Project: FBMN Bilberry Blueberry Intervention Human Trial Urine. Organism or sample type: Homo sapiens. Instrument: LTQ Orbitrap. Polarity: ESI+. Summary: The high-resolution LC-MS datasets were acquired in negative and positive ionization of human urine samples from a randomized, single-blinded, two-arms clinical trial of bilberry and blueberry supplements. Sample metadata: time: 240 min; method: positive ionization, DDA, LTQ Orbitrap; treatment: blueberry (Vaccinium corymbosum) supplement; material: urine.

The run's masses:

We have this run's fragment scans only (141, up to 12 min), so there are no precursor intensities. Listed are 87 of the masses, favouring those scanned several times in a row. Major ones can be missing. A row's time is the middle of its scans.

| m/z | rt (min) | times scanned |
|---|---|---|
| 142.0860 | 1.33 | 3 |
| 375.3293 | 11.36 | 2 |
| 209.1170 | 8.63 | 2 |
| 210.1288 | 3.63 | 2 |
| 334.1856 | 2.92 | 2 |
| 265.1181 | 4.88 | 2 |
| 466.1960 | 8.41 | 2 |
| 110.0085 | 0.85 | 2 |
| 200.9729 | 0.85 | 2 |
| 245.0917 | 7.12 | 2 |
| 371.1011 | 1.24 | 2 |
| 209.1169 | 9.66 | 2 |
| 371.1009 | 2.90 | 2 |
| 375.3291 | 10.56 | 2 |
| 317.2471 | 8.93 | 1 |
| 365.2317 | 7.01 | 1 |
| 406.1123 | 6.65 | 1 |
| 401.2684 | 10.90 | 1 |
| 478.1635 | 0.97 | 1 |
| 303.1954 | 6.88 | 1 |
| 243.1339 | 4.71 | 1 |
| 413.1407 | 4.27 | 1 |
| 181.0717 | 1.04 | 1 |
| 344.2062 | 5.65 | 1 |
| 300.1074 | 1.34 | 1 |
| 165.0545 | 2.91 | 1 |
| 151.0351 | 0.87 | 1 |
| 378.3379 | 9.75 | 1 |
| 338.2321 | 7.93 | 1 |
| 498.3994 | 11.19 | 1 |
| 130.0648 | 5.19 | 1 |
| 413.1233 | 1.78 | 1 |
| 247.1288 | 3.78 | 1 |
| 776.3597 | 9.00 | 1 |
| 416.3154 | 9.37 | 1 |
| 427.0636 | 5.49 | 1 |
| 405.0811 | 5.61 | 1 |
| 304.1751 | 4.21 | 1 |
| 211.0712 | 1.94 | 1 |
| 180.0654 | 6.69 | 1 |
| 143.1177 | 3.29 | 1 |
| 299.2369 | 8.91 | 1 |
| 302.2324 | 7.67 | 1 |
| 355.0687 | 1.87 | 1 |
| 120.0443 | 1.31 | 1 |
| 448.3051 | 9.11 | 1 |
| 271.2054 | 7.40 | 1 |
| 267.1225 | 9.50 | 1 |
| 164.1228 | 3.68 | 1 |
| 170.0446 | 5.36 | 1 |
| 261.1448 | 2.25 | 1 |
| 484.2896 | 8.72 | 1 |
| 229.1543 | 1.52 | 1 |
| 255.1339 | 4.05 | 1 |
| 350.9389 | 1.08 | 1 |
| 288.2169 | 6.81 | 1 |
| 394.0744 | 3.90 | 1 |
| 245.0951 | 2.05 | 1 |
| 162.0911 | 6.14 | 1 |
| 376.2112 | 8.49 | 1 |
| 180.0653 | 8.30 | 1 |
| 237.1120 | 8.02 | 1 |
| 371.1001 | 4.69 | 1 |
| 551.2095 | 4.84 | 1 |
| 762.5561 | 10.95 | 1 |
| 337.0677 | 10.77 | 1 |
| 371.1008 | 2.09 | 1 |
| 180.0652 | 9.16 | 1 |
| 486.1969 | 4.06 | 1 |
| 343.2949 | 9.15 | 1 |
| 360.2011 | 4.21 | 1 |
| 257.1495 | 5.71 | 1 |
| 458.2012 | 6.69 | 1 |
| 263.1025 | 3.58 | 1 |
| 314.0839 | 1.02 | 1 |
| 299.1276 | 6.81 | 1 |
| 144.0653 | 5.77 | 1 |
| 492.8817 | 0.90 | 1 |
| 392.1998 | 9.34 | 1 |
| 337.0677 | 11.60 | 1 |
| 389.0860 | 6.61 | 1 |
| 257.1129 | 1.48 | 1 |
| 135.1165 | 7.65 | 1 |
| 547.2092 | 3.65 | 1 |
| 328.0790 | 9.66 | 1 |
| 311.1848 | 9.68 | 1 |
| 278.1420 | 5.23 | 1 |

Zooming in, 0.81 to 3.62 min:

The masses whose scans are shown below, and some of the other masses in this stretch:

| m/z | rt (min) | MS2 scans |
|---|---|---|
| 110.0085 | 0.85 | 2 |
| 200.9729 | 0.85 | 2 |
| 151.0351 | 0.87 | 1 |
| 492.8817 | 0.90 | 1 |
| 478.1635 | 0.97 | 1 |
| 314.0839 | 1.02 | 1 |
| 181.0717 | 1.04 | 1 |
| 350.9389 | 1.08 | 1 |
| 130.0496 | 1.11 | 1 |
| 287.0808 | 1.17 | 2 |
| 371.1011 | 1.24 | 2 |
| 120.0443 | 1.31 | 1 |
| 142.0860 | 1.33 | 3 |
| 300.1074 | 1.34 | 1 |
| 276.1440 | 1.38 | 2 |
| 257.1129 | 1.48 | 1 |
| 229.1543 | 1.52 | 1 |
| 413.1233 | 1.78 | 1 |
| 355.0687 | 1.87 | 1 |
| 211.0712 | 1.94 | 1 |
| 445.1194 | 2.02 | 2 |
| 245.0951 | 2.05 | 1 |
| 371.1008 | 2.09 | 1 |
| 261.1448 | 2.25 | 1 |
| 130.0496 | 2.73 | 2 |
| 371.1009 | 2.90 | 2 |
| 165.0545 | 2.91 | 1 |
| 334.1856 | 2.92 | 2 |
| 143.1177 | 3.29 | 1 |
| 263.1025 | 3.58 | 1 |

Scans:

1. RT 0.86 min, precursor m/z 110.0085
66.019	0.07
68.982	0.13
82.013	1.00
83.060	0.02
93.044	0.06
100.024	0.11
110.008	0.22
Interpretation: Probably not a sample metabolite as such: magnesium adduct ion, MgC3H4NO2+.

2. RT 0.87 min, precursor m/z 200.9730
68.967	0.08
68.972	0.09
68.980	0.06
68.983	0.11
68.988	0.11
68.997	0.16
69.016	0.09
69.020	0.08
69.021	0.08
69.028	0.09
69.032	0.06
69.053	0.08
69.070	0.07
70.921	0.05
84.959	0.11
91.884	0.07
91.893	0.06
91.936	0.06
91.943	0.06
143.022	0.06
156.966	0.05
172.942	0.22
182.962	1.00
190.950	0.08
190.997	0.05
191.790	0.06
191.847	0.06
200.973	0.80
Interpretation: Reads as inorganic or metal-containing ion.

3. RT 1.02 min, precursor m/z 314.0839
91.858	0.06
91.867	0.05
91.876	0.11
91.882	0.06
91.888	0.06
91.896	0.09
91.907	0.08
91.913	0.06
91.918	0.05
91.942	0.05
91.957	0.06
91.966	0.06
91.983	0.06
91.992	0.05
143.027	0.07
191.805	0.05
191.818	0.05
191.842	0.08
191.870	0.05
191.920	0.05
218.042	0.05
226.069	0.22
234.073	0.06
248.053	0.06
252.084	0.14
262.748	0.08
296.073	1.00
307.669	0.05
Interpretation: Tentative composition C11H17NNaO8+.
Peak formulas, by exact mass: 296.073 C11H15NNaO7+ (H2O lost); 252.084 C10H15NNaO5+ (CH2O3 lost); 234.073 C10H13NNaO4+ (CH4O4 lost); 226.069 C8H13NNaO5+ (C3H4O3 lost)

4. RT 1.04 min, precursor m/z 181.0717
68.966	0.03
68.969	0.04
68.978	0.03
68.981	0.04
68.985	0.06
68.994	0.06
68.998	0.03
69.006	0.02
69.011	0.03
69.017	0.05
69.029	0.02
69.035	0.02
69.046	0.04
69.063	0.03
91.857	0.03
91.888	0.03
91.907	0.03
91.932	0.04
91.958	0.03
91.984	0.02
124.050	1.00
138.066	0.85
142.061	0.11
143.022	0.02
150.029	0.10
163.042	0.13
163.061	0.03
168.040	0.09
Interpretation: Ion C7H9N4O2+, likely [M+H]+ of C7H8N4O2; structure open.
Peak formulas, by exact mass: 150.029 C6H4N3O2+ (CH5N lost); 142.061 C5H8N3O2+ (C2HN lost); 138.066 C6H8N3O+ (HNCO lost); 124.050 C5H6N3O+ (C2H3NO lost)
Chance of each structure for C7H8N4O2 [M+H]+: 1-methyl-8-methylidene-7,9-dihydro-3H-purine-2,6-dione, C=C1Nc2[nH]c(=O)n(C)c(=O)c2N1: 0.08; Paraxanthine, Cn1c(O)nc2ncn(C)c2c1=O: 0.07; 1,9-dimethyl-3H-purine-2,6-dione, Cn1c(=O)[nH]c2c(ncn2C)c1=O: 0.05; 1-methyl-4a,8a-dihydropteridine-2,4-dione, CN1C(=O)NC(=O)C2N=CC=NC21: 0.05; something else: 0.75

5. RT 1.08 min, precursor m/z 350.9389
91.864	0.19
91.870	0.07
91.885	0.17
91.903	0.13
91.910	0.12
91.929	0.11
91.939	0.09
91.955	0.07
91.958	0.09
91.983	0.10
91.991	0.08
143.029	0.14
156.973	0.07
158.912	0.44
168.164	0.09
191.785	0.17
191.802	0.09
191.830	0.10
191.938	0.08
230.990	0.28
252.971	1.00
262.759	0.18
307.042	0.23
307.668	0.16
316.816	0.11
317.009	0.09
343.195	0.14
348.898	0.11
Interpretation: Reads as inorganic or metal-containing ion.

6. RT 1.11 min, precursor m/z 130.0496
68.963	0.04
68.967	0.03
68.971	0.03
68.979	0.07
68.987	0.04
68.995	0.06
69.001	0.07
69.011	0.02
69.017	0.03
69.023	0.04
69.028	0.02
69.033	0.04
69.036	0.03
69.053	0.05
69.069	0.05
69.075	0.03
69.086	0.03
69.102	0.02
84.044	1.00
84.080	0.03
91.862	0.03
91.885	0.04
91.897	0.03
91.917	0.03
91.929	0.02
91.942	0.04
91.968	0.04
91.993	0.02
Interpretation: The ion is C5H8NO3+.
Peak formulas, by exact mass: 84.044 C4H6NO+ (CH2O2 lost)

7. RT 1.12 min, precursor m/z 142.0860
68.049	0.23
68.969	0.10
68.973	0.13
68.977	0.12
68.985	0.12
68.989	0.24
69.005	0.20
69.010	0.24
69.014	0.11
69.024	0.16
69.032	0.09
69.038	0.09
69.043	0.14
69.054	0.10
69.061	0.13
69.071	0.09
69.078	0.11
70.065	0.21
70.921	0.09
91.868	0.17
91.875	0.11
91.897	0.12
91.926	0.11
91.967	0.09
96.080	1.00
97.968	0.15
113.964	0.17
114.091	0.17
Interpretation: The ion is C7H12NO2+. Much of the strong signal is not assigned to this ion.

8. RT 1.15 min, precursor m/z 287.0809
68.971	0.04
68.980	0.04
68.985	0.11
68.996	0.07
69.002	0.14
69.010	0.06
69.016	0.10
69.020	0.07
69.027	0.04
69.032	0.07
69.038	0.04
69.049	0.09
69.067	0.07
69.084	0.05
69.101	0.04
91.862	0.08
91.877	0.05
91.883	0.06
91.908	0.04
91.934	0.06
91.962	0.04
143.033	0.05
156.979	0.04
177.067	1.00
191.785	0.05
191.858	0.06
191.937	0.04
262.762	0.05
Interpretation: Tentative composition C9H21O6P2+. This scan alone may not settle the call.
Peak formulas, by exact mass: 177.067 C7H14O3P+ (C2H7O3P lost); 68.996 C3HO2+
Chance of each structure for C9H20O6P2 [M+H]+: CCC1(COP(C)(=O)OC)COP(C)(=O)OC1: 0.24; something else: 0.76

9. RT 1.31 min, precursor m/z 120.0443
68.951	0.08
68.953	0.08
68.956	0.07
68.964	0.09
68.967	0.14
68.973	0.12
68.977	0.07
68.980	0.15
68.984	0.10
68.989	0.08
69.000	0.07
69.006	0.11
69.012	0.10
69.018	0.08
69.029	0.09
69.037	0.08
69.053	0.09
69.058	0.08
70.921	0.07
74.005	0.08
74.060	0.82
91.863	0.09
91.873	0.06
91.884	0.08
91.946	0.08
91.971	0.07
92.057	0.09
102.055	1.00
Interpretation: Tentative composition C7H6NO+. Much of the strong signal is not assigned to this ion.

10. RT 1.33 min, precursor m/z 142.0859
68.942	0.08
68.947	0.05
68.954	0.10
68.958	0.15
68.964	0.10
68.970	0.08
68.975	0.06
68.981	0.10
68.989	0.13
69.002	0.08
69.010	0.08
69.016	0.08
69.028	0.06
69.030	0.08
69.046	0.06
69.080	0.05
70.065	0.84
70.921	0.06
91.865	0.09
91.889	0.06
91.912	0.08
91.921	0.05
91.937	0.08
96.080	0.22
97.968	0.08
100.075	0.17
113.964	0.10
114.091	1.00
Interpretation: The ion is C7H12NO2+. This scan alone may not settle the call.
Peak formulas, by exact mass: 114.091 C6H12NO+ (CO lost); 100.075 C5H10NO+ (C2H2O lost); 96.080 C6H10N+ (CH2O2 lost); 70.065 C4H8N+ (C3H4O2 lost)

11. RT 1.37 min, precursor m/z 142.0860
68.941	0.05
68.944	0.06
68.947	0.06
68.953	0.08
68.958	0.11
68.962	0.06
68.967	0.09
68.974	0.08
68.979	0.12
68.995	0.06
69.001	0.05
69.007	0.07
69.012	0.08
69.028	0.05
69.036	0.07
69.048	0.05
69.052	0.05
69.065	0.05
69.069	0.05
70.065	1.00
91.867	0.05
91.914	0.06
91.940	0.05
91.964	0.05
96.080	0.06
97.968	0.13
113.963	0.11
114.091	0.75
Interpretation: The ion is C7H12NO2+.
Peak formulas, by exact mass: 114.091 C6H12NO+ (CO lost); 96.080 C6H10N+ (CH2O2 lost); 70.065 C4H8N+ (C3H4O2 lost); 69.069 C5H9+ (C2H3NO2 lost)

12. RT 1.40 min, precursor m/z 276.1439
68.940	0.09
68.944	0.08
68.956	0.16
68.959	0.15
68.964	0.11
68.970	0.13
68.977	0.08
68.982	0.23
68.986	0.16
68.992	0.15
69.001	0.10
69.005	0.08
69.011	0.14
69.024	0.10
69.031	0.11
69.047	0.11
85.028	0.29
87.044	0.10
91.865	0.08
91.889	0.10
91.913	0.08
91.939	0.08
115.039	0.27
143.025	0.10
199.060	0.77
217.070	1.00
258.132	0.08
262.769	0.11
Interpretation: The ion is C12H22NO6+.
Peak formulas, by exact mass: 258.132 C12H20NO5+ (H2O lost); 217.070 C9H13O6+ (C3H9N lost); 199.060 C9H11O5+; 115.039 C5H7O3+ (C7H15NO3 lost); 87.044 C4H7O2+ (C8H15NO4 lost); 85.028 C4H5O2+ (C8H17NO4 lost)

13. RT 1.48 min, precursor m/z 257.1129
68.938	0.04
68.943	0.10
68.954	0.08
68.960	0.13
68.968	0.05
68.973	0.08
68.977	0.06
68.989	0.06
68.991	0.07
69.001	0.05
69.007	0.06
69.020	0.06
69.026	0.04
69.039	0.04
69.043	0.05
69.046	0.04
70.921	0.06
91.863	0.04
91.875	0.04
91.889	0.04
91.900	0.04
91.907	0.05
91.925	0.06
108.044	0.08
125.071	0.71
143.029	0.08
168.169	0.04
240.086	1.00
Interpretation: [M+H]+ of C11H16N2O5, probably 1-(beta-Ribofuranosyl)-1,4-dihydronicotinamide, NC(=O)C1=CN(C2OC(CO)C(O)C2O)C=CC1.
Peak formulas, by exact mass: 240.086 C11H14NO5+ (NH3 lost); 125.071 C6H9N2O+ (C5H8O4 lost); 108.044 C6H6NO+ (C5H11NO4 lost); 69.007 C2HN2O+ (C9H16O4 lost)
Chance of each structure for C11H16N2O5 [M+H]+: 1-(beta-Ribofuranosyl)-1,4-dihydronicotinamide, NC(=O)C1=CN(C2OC(CO)C(O)C2O)C=CC1: 0.71; C=C1NC(=O)C(C)=CN1C1OC(CO)C(O)C1O: 0.04; something else: 0.25

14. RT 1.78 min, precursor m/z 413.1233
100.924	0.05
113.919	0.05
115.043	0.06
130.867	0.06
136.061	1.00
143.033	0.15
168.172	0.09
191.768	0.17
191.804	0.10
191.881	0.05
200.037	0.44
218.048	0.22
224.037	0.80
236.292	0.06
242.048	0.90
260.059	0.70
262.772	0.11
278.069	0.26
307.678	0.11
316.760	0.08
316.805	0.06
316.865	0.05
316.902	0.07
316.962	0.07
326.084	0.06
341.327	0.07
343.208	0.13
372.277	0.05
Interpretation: Ion C15H21N6O6S+, likely [M+H]+ of C15H20N6O6S; structure open. Likely class: 5'-deoxyribonucleosides.
Peak formulas, by exact mass: 242.048 C10H12NO4S+ (C5H9N5O2 lost); 224.037 C10H10NO3S+ (C5H11N5O3 lost); 218.048 C8H12NO4S+ (C7H9N5O2 lost); 200.037 C8H10NO3S+; 136.061 C5H6N5+
Chance of each structure for C15H20N6O6S [M+H]+: CC(=O)NC(CSCC1OC(n2cnc3c(N)ncnc32)C(O)C1O)C(=O)O (in silico): 0.19; something else: 0.81

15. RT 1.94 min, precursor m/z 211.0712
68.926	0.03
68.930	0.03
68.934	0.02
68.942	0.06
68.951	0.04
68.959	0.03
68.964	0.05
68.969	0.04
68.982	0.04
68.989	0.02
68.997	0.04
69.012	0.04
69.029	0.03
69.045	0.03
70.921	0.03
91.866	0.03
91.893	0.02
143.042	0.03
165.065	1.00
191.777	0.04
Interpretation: Ion C9H11N2O4+, likely [M+H]+ of C9H10N2O4; structure open. Likely class: Carboxylic acids and derivatives.
Peak formulas, by exact mass: 165.065 C8H9N2O2+ (CH2O2 lost); 68.997 C3HO2+ (C6H10N2O2 lost)

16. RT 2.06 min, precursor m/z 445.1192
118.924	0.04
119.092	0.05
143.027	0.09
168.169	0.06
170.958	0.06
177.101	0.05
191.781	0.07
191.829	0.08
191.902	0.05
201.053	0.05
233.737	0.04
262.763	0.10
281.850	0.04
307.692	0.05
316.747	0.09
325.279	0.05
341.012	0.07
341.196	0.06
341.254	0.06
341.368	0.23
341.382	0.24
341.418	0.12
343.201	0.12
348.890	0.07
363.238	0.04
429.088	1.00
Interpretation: Reads as siloxane background ion. This scan alone may not settle the call.

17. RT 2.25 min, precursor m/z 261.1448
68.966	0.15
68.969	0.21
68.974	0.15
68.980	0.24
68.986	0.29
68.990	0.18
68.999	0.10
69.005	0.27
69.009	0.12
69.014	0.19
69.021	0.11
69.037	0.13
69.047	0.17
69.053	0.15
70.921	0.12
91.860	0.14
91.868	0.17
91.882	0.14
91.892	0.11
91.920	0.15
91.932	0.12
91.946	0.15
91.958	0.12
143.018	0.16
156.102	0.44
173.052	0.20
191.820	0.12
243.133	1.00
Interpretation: Tentative composition C11H21N2O5+. This scan alone may not settle the call. Much of the strong signal is not assigned to this ion.

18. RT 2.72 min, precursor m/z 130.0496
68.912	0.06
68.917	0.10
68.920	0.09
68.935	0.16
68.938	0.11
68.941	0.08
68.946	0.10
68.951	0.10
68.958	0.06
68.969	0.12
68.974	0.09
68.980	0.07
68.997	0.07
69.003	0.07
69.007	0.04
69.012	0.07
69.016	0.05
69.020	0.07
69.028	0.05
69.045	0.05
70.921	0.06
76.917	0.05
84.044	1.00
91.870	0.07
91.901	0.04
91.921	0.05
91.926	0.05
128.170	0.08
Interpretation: The ion is C5H8NO3+.
Peak formulas, by exact mass: 84.044 C4H6NO+ (CH2O2 lost); 68.997 C3HO2+ (C2H7NO lost)
Chance of each structure for C5H7NO3 [M+H]+: Pyroglutamic acid, O=C1CCC(C(=O)O)N1: 0.06; 1-Pyrroline-4-hydroxy-2-carboxylate, O=C(O)C1=NCC(O)C1: 0.04; 4-Oxoproline, O=C1CNC(C(=O)O)C1: 0.04; something else: 0.86

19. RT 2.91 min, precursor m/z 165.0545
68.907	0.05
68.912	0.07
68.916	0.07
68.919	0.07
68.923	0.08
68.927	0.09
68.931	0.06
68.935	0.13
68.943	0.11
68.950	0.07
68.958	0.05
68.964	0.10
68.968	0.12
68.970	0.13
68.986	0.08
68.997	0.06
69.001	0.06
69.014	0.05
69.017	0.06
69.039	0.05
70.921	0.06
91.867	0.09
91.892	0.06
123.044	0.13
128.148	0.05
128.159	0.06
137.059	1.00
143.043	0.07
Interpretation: The ion is C9H9O3+.
Peak formulas, by exact mass: 137.059 C8H9O2+ (CO lost); 123.044 C7H7O2+ (C2H2O lost); 68.997 C3HO2+ (C6H8O lost)

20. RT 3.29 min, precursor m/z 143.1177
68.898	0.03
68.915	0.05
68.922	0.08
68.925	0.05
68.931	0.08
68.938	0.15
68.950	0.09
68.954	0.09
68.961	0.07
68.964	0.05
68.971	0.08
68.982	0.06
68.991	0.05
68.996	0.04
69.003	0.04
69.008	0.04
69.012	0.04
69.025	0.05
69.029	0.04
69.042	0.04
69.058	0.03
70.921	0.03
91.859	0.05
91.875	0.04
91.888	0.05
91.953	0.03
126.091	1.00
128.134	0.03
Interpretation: Ion C7H15N2O+, likely [M+H]+ of C7H14N2O; structure open.
Peak formulas, by exact mass: 126.091 C7H12NO+ (NH3 lost)

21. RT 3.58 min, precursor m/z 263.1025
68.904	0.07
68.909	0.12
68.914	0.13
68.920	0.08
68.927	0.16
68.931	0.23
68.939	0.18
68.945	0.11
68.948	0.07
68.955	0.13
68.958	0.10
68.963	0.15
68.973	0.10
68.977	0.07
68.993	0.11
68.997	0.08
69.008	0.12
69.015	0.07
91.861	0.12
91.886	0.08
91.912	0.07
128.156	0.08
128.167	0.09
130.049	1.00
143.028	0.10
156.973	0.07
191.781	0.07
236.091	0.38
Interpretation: Tentative composition C13H15N2O4+. Much of the strong signal is not assigned to this ion.

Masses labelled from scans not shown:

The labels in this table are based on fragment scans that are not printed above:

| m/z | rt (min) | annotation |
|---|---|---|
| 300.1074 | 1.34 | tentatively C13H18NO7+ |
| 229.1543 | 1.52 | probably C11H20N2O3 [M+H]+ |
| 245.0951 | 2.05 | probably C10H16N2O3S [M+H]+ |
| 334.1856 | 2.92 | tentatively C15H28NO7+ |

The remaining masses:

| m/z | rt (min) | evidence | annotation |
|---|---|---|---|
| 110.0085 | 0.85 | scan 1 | probably a magnesium adduct ion |
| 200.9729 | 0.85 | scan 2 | probably an inorganic or metal-containing ion |
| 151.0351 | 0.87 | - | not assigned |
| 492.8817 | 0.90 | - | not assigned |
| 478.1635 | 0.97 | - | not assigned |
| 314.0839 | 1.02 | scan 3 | tentatively C11H17NNaO8+ |
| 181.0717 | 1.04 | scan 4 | probably C7H8N4O2 [M+H]+ |
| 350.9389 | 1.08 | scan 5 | probably an inorganic or metal-containing ion |
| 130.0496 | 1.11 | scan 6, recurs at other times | C5H8NO3+ (perhaps background, or a peak's tail) |
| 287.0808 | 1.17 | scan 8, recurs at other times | tentatively C9H21O6P2+ (perhaps background, or a peak's tail) |
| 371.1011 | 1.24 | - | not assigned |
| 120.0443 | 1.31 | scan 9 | tentatively C7H6NO+ (the spectrum may be mixed) |
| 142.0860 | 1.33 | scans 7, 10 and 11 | probably C7H12NO2+ (the spectrum may be mixed) |
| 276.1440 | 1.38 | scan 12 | C12H22NO6+ |
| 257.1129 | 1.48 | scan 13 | likely 1-(beta-Ribofuranosyl)-1,4-dihydronicotinamide, C11H16N2O5 [M+H]+ |
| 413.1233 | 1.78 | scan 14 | probably C15H20N6O6S [M+H]+ |
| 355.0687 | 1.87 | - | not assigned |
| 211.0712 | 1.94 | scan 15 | probably C9H10N2O4 [M+H]+ |
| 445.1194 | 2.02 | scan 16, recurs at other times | probably a siloxane background ion (perhaps background, or a peak's tail) |
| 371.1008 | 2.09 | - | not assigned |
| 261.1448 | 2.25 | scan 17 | tentatively C11H21N2O5+ (the spectrum may be mixed) |
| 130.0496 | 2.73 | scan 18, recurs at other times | C5H8NO3+ (perhaps background, or a peak's tail) |
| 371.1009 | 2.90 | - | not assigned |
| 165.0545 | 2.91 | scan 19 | C9H9O3+ |
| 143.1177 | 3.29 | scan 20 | probably C7H14N2O [M+H]+ |
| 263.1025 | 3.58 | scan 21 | tentatively C13H15N2O4+ (the spectrum may be mixed) |